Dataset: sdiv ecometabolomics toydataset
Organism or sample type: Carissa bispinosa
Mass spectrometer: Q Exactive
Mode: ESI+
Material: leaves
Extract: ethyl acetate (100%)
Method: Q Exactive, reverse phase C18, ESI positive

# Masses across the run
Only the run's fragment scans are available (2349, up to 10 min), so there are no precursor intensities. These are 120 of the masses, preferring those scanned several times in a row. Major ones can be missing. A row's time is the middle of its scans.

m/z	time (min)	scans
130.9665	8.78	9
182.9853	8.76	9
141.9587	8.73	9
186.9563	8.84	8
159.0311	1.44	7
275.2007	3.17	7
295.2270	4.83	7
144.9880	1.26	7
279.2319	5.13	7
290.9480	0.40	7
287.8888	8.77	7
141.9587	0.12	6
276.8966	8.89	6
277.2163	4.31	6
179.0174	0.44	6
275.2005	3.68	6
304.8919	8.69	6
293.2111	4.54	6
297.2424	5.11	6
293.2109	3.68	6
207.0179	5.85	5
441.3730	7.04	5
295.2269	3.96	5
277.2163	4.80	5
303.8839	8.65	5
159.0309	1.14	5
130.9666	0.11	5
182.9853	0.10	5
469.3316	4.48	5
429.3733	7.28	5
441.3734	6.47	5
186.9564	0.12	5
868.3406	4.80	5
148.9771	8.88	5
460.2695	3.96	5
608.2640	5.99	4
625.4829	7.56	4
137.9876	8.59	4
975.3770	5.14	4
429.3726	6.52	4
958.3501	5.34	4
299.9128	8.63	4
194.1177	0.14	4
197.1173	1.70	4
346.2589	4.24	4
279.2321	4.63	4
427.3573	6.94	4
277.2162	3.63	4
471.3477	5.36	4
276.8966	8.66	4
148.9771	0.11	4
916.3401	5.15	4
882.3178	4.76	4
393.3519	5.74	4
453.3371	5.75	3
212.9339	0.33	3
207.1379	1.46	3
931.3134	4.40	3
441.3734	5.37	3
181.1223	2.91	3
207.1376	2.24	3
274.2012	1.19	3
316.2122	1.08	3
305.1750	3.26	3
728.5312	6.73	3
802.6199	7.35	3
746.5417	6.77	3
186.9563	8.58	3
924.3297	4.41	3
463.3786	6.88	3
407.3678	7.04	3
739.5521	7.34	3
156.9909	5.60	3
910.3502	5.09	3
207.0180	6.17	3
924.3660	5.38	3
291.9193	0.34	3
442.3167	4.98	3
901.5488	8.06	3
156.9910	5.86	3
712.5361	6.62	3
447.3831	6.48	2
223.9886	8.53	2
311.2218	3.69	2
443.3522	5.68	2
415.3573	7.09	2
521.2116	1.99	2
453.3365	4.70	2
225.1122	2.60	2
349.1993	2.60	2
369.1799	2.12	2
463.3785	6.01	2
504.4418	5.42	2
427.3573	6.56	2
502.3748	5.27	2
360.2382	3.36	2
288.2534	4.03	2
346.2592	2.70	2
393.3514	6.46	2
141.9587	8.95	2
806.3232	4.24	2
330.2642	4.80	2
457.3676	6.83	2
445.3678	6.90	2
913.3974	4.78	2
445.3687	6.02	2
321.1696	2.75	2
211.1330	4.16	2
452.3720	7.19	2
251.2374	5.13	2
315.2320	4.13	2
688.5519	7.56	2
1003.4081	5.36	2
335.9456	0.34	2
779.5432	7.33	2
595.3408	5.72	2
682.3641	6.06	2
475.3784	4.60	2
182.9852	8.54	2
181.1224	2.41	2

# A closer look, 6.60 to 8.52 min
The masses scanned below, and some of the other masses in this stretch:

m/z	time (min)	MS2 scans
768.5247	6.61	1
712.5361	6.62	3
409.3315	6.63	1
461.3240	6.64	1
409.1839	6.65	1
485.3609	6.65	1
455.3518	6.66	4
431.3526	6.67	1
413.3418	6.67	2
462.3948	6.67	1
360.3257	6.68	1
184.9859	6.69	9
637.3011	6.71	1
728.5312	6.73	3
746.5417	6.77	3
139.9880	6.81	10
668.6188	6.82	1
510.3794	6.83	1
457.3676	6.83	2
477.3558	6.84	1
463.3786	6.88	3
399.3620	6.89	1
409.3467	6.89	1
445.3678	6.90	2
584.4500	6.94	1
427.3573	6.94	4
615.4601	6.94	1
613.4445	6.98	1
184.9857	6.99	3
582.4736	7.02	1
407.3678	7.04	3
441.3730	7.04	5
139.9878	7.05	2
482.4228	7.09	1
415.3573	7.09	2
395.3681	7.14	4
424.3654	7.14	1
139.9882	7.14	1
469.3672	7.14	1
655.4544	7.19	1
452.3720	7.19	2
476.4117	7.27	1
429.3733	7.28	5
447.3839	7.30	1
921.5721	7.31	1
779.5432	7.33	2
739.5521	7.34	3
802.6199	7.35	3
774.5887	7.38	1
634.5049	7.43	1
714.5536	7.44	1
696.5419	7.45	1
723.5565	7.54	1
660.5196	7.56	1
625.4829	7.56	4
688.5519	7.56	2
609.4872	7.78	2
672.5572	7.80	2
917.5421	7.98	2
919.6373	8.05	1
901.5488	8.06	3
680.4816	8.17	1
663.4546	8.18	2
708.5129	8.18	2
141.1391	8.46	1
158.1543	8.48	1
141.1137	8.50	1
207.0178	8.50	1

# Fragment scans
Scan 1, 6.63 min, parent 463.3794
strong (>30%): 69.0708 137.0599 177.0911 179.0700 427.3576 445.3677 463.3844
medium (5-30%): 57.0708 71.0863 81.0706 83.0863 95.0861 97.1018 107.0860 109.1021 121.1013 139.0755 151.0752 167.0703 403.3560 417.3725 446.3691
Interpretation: Ion formula C29H51O4+; adduct and structure open. (p = 0.99).
Annotated peaks:
  57.0708 C4H9+
  69.0708 C5H9+
  71.0863 C5H11+
  81.0706 C6H9+
  83.0863 C6H11+
  95.0861 C7H11+
  97.1018 C7H13+
  107.0860 C8H11+
  109.1021 C8H13+
  121.1013 C9H13+
  137.0599 C8H9O2+
  139.0755 C8H11O2+
  151.0752 C9H11O2+
  167.0703 C9H11O3+
  177.0911 C11H13O2+
  179.0700 C10H11O3+
  417.3725 C28H49O2+
  427.3576 C29H47O2+
  445.3677 C29H49O3+
  463.3844 C29H51O4+ precursor

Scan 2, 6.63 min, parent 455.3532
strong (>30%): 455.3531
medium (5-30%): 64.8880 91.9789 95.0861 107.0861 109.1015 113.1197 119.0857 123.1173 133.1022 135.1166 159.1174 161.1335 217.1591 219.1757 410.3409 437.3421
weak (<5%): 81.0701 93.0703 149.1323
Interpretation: Ion formula C30H47O3+; adduct and structure open. (p = 0.99). Class: Prenol lipids.
Annotated peaks:
  81.0701 C6H9+
  93.0703 C7H9+
  95.0861 C7H11+
  107.0861 C8H11+
  109.1015 C8H13+
  119.0857 C9H11+
  123.1173 C9H15+
  133.1022 C10H13+
  135.1166 C10H15+
  149.1323 C11H17+
  159.1174 C12H15+
  161.1335 C12H17+
  217.1591 C15H21O+
  219.1757 C15H23O+
  437.3421 C30H45O2+
  455.3531 C30H47O3+ precursor

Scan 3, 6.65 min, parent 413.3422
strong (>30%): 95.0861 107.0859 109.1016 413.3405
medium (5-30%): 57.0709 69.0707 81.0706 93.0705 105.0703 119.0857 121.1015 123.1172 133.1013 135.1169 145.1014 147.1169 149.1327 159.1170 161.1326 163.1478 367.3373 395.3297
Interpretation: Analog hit: 22R-hydroxycholesterol (LMST01010086) | CC(C)CCC(O)C(C)C1CCC2C3CC=C4CC(O)CCC4(C)C3CCC12C | [M+H-H2O]+ | delta +27.9949 | +CO. (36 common, 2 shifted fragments) That gives C28H45O2+. The formula is firmer than the structure.
Annotated peaks:
  57.0709 C4H9+
  69.0707 C5H9+
  81.0706 C6H9+
  93.0705 C7H9+
  95.0861 C7H11+
  105.0703 C8H9+
  107.0859 C8H11+
  109.1016 C8H13+
  119.0857 C9H11+
  121.1015 C9H13+
  123.1172 C9H15+
  133.1013 C10H13+
  135.1169 C10H15+
  145.1014 C11H13+
  147.1169 C11H15+
  149.1327 C11H17+
  159.1170 C12H15+
  161.1326 C12H17+
  163.1478 C12H19+
  367.3373 C27H43+
  413.3405 C28H45O2+ precursor

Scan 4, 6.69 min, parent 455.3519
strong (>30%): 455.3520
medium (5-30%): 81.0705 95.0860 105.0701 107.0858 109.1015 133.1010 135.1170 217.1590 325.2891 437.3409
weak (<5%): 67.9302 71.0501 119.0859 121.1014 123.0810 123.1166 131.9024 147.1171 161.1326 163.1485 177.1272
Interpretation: Ion formula C30H47O3+; adduct and structure open. (p = 0.99).
Annotated peaks:
  71.0501 C4H7O+
  81.0705 C6H9+
  95.0860 C7H11+
  105.0701 C8H9+
  107.0858 C8H11+
  109.1015 C8H13+
  119.0859 C9H11+
  121.1014 C9H13+
  123.0810 C8H11O+
  123.1166 C9H15+
  133.1010 C10H13+
  135.1170 C10H15+
  147.1171 C11H15+
  161.1326 C12H17+
  163.1485 C12H19+
  177.1272 C12H17O+
  217.1590 C15H21O+
  325.2891 C24H37+
  455.3520 C30H47O3+ precursor
Chance of each structure for C30H46O3 [M+H]+:
  24,25-Epoxytirucall-7-en-3,23-dione, CC(CC(=O)C1OC1(C)C)C1CCC2(C)C3=CCC4C(C)(C)C(=O)CCC4(C)C3CCC12C (0.15)
  other (0.85)

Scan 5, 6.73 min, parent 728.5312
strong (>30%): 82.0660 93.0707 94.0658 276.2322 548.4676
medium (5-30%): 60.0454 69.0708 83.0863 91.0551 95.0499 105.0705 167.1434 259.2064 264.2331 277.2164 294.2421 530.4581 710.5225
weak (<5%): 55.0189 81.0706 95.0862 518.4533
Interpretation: Ion formula C40H74NO10+; adduct and structure open. (p = 0.96). Class: Sphingolipids.
Annotated peaks:
  55.0189 C3H3O+
  60.0454 C2H6NO+
  69.0708 C5H9+
  81.0706 C6H9+
  82.0660 C5H8N+
  83.0863 C6H11+
  91.0551 C7H7+
  93.0707 C7H9+
  94.0658 C6H8N+
  95.0499 C6H7O+
  95.0862 C7H11+
  105.0705 C8H9+
  167.1434 C11H19O+
  259.2064 C18H27O+
  264.2331 C17H30NO+
  276.2322 C18H30NO+
  277.2164 C18H29O2+
  530.4581 C34H60NO3+
  548.4676 C34H62NO4+
  710.5225 C40H72NO9+

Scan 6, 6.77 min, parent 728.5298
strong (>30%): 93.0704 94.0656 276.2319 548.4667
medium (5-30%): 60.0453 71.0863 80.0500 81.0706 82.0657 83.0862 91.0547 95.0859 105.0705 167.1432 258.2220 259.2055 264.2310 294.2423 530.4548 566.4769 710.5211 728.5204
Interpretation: Tentatively the lipid HexCer 34:3;O4 (C40H73NO10, [M+H]+). (p = 0.83).
Annotated peaks:
  60.0453 C2H6NO+
  71.0863 C5H11+
  80.0500 C5H6N+
  81.0706 C6H9+
  82.0657 C5H8N+
  83.0862 C6H11+
  91.0547 C7H7+
  93.0704 C7H9+
  94.0656 C6H8N+
  95.0859 C7H11+
  105.0705 C8H9+
  167.1432 C11H19O+
  258.2220 C18H28N+
  259.2055 C18H27O+
  710.5211 C40H72NO9+

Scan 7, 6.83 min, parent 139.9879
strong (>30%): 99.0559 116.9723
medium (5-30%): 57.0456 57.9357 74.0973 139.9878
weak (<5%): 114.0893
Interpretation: No confident formula. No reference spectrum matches.

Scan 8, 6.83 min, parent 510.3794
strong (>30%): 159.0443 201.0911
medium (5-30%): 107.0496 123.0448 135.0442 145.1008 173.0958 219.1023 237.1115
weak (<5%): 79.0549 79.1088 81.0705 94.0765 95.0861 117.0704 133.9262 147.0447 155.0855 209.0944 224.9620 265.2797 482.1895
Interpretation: Tentative composition C29H52NO6+. (p = 0.55).
Annotated peaks:
  79.0549 C6H7+
  81.0705 C6H9+
  107.0496 C7H7O+
  117.0704 C9H9+
  123.0448 C7H7O2+
  135.0442 C8H7O2+
  145.1008 C11H13+
  147.0447 C9H7O2+
  155.0855 C12H11+
  159.0443 C10H7O2+
  173.0958 C12H13O+
  201.0911 C13H13O2+
  219.1023 C13H15O3+

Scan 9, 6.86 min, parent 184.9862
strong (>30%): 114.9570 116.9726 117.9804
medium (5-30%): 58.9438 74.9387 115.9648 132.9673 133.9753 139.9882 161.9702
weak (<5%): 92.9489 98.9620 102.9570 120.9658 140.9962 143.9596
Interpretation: Reads as inorganic or metal-containing ion. (p = 0.80)

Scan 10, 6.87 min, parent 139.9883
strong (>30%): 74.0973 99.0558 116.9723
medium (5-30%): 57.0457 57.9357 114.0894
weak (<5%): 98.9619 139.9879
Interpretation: No confident formula. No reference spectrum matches.

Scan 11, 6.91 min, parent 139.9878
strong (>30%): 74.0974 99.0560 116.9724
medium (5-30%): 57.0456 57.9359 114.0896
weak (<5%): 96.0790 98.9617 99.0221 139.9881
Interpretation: No confident formula. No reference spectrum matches.

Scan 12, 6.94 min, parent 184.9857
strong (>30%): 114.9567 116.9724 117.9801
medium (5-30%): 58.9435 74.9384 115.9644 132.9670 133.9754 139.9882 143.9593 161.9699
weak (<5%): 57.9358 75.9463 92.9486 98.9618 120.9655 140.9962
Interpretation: Reads as inorganic or metal-containing ion. (p = 0.80)

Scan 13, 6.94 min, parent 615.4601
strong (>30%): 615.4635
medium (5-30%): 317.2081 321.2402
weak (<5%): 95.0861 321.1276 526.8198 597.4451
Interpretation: Tentative composition C36H64NaO6+.

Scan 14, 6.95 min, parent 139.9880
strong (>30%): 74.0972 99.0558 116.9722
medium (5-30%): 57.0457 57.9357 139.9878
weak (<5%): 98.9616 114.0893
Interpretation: No confident formula. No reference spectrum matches.

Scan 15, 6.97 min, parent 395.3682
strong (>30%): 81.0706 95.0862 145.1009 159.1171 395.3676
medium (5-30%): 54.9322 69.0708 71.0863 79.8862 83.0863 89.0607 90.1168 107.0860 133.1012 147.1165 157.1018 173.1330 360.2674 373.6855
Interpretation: Ranked ion formulas (unconfirmed): C29H47+ 0.72. Assuming C29H47+: peaks explained: 173.1330 C13H17+, 159.1171 C12H15+, 157.1018 C12H13+, 147.1165 C11H15+, 145.1009 C11H13+, 133.1012 C10H13+, 107.0860 C8H11+, 95.0862 C7H11+, 83.0863 C6H11+, 81.0706 C6H9+, 71.0863 C5H11+, 69.0708 C5H9+. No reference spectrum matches.

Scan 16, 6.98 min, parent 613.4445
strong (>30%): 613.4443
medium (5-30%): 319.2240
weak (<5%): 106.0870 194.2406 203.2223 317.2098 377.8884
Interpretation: Tentative composition C36H62NaO6+. This scan alone may not settle the call.

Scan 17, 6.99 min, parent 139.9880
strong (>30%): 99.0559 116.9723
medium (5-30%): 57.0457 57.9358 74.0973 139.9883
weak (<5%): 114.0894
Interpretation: No confident formula. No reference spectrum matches.

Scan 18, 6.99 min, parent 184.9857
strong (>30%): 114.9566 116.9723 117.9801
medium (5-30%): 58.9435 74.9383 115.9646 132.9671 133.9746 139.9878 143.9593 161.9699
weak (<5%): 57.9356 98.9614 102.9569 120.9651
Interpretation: Reads as inorganic or metal-containing ion. (p = 0.80)

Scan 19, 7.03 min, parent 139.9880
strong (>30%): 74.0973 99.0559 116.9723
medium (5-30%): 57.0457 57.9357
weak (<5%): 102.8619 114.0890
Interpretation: No confident formula. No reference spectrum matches.

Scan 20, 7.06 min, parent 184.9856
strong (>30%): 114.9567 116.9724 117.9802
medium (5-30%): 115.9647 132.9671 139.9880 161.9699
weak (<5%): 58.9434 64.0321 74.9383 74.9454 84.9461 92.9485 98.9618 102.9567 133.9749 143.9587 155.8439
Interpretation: Reads as inorganic or metal-containing ion. (p = 0.80)

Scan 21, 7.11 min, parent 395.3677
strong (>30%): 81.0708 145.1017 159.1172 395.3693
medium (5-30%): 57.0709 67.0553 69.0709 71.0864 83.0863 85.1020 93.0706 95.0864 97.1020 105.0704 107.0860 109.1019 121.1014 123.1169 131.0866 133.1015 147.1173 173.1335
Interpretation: C29H47+; most likely C29H50O2 as [M+H-2H2O]+. No structure assigned. (p = 0.86). Class: Steroids and steroid derivatives.
Annotated peaks:
  57.0709 C4H9+
  67.0553 C5H7+
  69.0709 C5H9+
  71.0864 C5H11+
  81.0708 C6H9+
  83.0863 C6H11+
  85.1020 C6H13+
  93.0706 C7H9+
  95.0864 C7H11+
  97.1020 C7H13+
  105.0704 C8H9+
  107.0860 C8H11+
  109.1019 C8H13+
  121.1014 C9H13+
  123.1169 C9H15+
  131.0866 C10H11+
  133.1015 C10H13+
  145.1017 C11H13+
  147.1173 C11H15+
  159.1172 C12H15+
  173.1335 C13H17+
  395.3693 C29H47+ precursor

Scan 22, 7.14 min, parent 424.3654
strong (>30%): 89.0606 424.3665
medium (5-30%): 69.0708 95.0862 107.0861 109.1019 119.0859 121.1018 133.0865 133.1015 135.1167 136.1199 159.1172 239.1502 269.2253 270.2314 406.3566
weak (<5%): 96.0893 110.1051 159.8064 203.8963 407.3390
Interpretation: [M+NH4]+ of C22H46O6; a weak lead is Laureth-5, CCCCCCCCCCCCOCCOCCOCCOCCOCCO or something close to it. (p = 0.65). Class: Organooxygen compounds. This scan alone may not settle the call.
Annotated peaks:
  69.0708 C5H9+
  95.0862 C7H11+
  107.0861 C8H11+
  109.1019 C8H13+
  119.0859 C9H11+
  121.1018 C9H13+
  133.1015 C10H13+
  135.1167 C10H15+
  159.1172 C12H15+
  239.1502 C10H23O6+
  407.3390 C22H47O6+
  424.3665 C22H50NO6+ precursor
Chance of each structure for C22H46O6 [M+NH4]+:
  Laureth-5, CCCCCCCCCCCCOCCOCCOCCOCCOCCO (0.40)
  CCCCCCCCCCC(C)OCCOCCOCCOCCOCCO (0.13)
  CCCCCCCCCC(CC)OCCOCCOCCOCCOCCO (0.07)
  CCCCCCCC(CCCC)OCCOCCOCCOCCOCCO (0.03)
  other (0.37)

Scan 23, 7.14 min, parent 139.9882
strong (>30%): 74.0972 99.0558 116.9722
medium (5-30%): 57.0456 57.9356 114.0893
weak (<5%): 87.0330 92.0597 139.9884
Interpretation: No confident formula. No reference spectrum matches.

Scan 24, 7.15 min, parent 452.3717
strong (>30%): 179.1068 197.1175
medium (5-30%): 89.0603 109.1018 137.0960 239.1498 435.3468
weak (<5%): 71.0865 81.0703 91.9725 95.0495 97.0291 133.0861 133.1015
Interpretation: Losses from the precursor: NH3 to 435.3468. Ranked ion formulas (unconfirmed): C27H50NO4+ 0.59; C25H51NNaO4+ 0.08. Assuming C27H50NO4+: fragments: 435.3468 C27H47O4+, 197.1175 C11H17O3+, 179.1068 C11H15O2+, 137.0960 C9H13O+, 109.1018 C8H13+. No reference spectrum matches.

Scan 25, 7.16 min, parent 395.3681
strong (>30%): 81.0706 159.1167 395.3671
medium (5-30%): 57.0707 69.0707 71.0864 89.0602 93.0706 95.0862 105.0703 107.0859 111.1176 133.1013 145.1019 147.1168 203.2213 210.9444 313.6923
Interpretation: C29H47+; most likely C29H50O2 as [M+H-2H2O]+. No structure assigned. (p = 0.79). Class: Steroids and steroid derivatives.
Annotated peaks:
  57.0707 C4H9+
  69.0707 C5H9+
  71.0864 C5H11+
  81.0706 C6H9+
  93.0706 C7H9+
  95.0862 C7H11+
  105.0703 C8H9+
  107.0859 C8H11+
  111.1176 C8H15+
  133.1013 C10H13+
  145.1019 C11H13+
  147.1168 C11H15+
  159.1167 C12H15+
  395.3671 C29H47+ precursor

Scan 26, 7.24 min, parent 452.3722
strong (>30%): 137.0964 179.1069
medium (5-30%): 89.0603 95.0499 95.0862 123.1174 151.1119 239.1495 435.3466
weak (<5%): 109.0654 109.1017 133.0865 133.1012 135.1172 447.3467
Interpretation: Tentative composition C27H50NO4+. (p = 0.68).
Annotated peaks:
  95.0499 C6H7O+
  95.0862 C7H11+
  109.1017 C8H13+
  123.1174 C9H15+
  137.0964 C9H13O+
  151.1119 C10H15O+
  179.1069 C11H15O2+
  435.3466 C27H47O4+
Chance of each structure for C27H46O4 [M+NH4]+:
  3-O-palmitoylloliolide, CCCCCCCCCCCCCCCC(=O)OC1CC(C)(C)C2=CC(=O)OC2(C)C1 (0.13)
  other (0.87)

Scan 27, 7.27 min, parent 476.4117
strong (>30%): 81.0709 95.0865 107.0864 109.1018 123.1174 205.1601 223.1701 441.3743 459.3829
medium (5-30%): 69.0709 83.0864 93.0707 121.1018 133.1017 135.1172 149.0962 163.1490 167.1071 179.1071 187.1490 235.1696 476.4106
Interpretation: Tentative composition C30H54NO3+. This scan alone may not settle the call. (p = 0.70).
Annotated peaks:
  69.0709 C5H9+
  81.0709 C6H9+
  83.0864 C6H11+
  93.0707 C7H9+
  95.0865 C7H11+
  107.0864 C8H11+
  109.1018 C8H13+
  121.1018 C9H13+
  123.1174 C9H15+
  133.1017 C10H13+
  135.1172 C10H15+
  149.0962 C10H13O+
  163.1490 C12H19+
  167.1071 C10H15O2+
  179.1071 C11H15O2+
  187.1490 C14H19+
  205.1601 C14H21O+
  223.1701 C14H23O2+
  235.1696 C15H23O2+
  441.3743 C30H49O2+
  459.3829 C30H51O3+
  476.4106 C30H54NO3+ precursor

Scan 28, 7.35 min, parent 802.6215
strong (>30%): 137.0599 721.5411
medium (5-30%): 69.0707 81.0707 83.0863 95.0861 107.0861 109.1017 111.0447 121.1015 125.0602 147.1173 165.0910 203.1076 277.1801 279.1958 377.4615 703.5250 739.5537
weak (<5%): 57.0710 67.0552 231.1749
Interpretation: By mass alone: 147.1173 C11H15+, 125.0602 C7H9O2+, 121.1015 C9H13+, 111.0447 C6H7O2+, 109.1017 C8H13+, 107.0861 C8H11+, 95.0861 C7H11+, 83.0863 C6H11+, 81.0707 C6H9+, 69.0707 C5H9+. No confident formula. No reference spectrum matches.

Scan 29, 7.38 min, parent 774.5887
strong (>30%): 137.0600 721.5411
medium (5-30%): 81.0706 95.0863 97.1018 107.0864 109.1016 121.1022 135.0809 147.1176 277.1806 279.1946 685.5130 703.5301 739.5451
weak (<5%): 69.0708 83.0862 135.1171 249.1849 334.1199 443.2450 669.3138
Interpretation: By mass alone: 147.1176 C11H15+, 135.0809 C9H11O+, 121.1022 C9H13+, 109.1016 C8H13+, 107.0864 C8H11+, 97.1018 C7H13+, 95.0863 C7H11+, 81.0706 C6H9+. No confident formula. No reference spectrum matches.

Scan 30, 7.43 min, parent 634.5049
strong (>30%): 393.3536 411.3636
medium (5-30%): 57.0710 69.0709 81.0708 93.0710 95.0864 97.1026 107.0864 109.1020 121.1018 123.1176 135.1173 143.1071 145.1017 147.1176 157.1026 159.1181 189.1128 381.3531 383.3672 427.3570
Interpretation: Tentative composition C38H68NO6+. (p = 0.63).
Annotated peaks:
  57.0710 C4H9+
  69.0709 C5H9+
  81.0708 C6H9+
  93.0710 C7H9+
  95.0864 C7H11+
  107.0864 C8H11+
  109.1020 C8H13+
  121.1018 C9H13+
  123.1176 C9H15+
  135.1173 C10H15+
  143.1071 C8H15O2+
  145.1017 C11H13+
  147.1176 C11H15+
  157.1026 C12H13+
  159.1181 C12H15+
  189.1128 C9H17O4+
  381.3531 C28H45+
  383.3672 C28H47+
  411.3636 C29H47O+
  427.3570 C29H47O2+

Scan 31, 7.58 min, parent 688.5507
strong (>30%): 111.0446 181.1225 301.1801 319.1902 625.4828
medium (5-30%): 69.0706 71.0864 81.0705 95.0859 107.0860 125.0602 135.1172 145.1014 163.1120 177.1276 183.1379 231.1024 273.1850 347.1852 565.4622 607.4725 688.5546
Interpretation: Ranked ion formulas (unconfirmed): C42H74NO6+ 0.87. If right, neutral C42H70O6, [M+NH4]+. Assuming C42H74NO6+: fragments: 625.4828 C40H65O5+, 607.4725 C40H63O4+, 347.1852 C20H27O5+, 319.1902 C19H27O4+, 301.1801 C19H25O3+, 273.1850 C18H25O2+, 231.1024 C14H15O3+, 183.1379 C11H19O2+, 181.1225 C11H17O2+, 177.1276 C12H17O+, 163.1120 C11H15O+, 145.1014 C11H13+, 135.1172 C10H15+, 125.0602 C7H9O2+, 111.0446 C6H7O2+, 107.0860 C8H11+, 95.0859 C7H11+, 81.0705 C6H9+, 71.0864 C5H11+, 69.0706 C5H9+. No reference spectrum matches.

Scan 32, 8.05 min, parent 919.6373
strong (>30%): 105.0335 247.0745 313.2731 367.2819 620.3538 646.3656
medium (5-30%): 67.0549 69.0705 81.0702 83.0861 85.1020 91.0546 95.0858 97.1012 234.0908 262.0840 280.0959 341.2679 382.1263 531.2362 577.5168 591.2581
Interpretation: By mass alone: 97.1012 C7H13+, 95.0858 C7H11+, 91.0546 C7H7+, 85.1020 C6H13+, 83.0861 C6H11+, 81.0702 C6H9+, 69.0705 C5H9+, 67.0549 C5H7+. Often a marker: 91.0546 (benzyl or tropylium); isomers are possible. No confident formula. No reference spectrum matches.

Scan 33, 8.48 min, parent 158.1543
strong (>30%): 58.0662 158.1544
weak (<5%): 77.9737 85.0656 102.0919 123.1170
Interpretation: Tentatively 2,2,6,6-Tetramethyl-4-piperidinol, CC1(C)CC(O)CC(C)(C)N1 (C9H19NO, [M+H]+). (p = 0.56). Class: Piperidines. This scan alone may not settle the call.
Annotated peaks:
  58.0662 C3H8N+
  85.0656 C5H9O+
  102.0919 C5H12NO+
  123.1170 C9H15+
  158.1544 C9H20NO+ precursor
Chance of each structure for C9H19NO [M+H]+:
  2,2,6,6-Tetramethyl-4-piperidinol, CC1(C)CC(O)CC(C)(C)N1 (0.56)
  2,2,5,6-tetramethylpiperidin-4-ol, CC1NC(C)(C)CC(O)C1C (0.03)
  other (0.41)

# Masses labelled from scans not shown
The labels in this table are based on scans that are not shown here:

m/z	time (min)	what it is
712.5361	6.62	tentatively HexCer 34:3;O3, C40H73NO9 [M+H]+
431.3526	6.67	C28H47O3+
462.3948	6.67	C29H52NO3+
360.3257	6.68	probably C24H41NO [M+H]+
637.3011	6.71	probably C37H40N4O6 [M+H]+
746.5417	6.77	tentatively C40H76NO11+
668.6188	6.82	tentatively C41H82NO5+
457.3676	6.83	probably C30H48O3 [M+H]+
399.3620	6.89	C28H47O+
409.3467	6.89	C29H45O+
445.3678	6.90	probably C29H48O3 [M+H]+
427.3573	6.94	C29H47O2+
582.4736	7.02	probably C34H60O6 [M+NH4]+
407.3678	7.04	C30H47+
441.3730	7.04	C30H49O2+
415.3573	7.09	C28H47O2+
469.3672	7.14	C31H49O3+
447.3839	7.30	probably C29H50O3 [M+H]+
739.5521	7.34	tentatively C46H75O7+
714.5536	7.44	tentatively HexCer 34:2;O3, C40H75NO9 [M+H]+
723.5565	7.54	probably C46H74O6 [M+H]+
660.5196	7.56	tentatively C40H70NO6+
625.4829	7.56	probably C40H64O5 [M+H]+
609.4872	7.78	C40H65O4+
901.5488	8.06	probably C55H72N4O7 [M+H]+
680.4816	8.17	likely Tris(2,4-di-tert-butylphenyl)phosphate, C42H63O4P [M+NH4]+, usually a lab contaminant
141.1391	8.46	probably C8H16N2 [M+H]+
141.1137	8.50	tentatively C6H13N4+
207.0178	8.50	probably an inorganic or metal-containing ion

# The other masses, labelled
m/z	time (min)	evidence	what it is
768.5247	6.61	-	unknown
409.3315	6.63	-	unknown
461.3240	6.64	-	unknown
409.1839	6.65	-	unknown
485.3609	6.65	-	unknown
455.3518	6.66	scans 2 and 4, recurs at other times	C30H47O3+ (perhaps background, or a peak's tail)
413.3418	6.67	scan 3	C28H45O2+
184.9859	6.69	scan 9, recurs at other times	probably an inorganic or metal-containing ion (perhaps background, or a peak's tail)
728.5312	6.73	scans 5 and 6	tentatively HexCer 34:3;O4, C40H73NO10 [M+H]+
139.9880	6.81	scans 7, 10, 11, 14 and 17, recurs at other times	unknown (perhaps background, or a peak's tail)
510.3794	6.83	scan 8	tentatively C29H52NO6+
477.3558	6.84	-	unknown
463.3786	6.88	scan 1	C29H51O4+
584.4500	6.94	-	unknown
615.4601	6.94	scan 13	tentatively C36H64NaO6+
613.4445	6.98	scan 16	tentatively C36H62NaO6+
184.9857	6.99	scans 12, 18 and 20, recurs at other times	probably an inorganic or metal-containing ion (perhaps background, or a peak's tail)
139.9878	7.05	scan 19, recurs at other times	unknown (perhaps background, or a peak's tail)
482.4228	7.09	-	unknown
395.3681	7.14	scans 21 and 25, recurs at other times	probably C29H50O2 [M+H-2H2O]+ (perhaps background, or a peak's tail)
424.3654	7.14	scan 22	tentatively Laureth-5 or an isomer, C22H46O6 [M+NH4]+, usually a lab contaminant
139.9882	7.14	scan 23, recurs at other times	unknown (perhaps background, or a peak's tail)
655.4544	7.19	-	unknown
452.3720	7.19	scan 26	tentatively C27H50NO4+
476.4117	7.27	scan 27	tentatively C30H54NO3+
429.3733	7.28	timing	probably [M+H-H2O]+ of the molecule that gives 447.3839 (C29H50O3)
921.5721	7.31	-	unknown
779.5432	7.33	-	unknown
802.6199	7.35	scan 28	unknown
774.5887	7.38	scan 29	unknown
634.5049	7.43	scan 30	tentatively C38H68NO6+
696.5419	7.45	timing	probably [M+H-H2O]+ of the molecule that gives 714.5536 (tentatively HexCer 34:2;O3)
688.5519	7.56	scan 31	unknown
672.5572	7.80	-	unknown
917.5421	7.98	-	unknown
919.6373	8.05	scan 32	unknown
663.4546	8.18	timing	probably [M+H]+ of the molecule that gives 680.4816 (likely Tris(2,4-di-tert-butylphenyl)phosphate), usually a lab contaminant
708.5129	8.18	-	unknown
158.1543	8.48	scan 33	tentatively 2,2,6,6-Tetramethyl-4-piperidinol, C9H19NO [M+H]+, usually a lab contaminant

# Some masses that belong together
- At 7.30 min, 2 masses probably come from one molecule, C29H50O3: 447.3839 [M+H]+ and 429.3733 [M+H-H2O]+.
- At 7.44 min, 2 masses probably come from one molecule, tentatively HexCer 34:2;O3 (C40H75NO9): 714.5536 [M+H]+ and 696.5419 [M+H-H2O]+.
- At 8.17 min, 2 masses probably come from one molecule, likely Tris(2,4-di-tert-butylphenyl)phosphate (C42H63O4P), usually a lab contaminant: 680.4816 [M+NH4]+ and 663.4546 [M+H]+.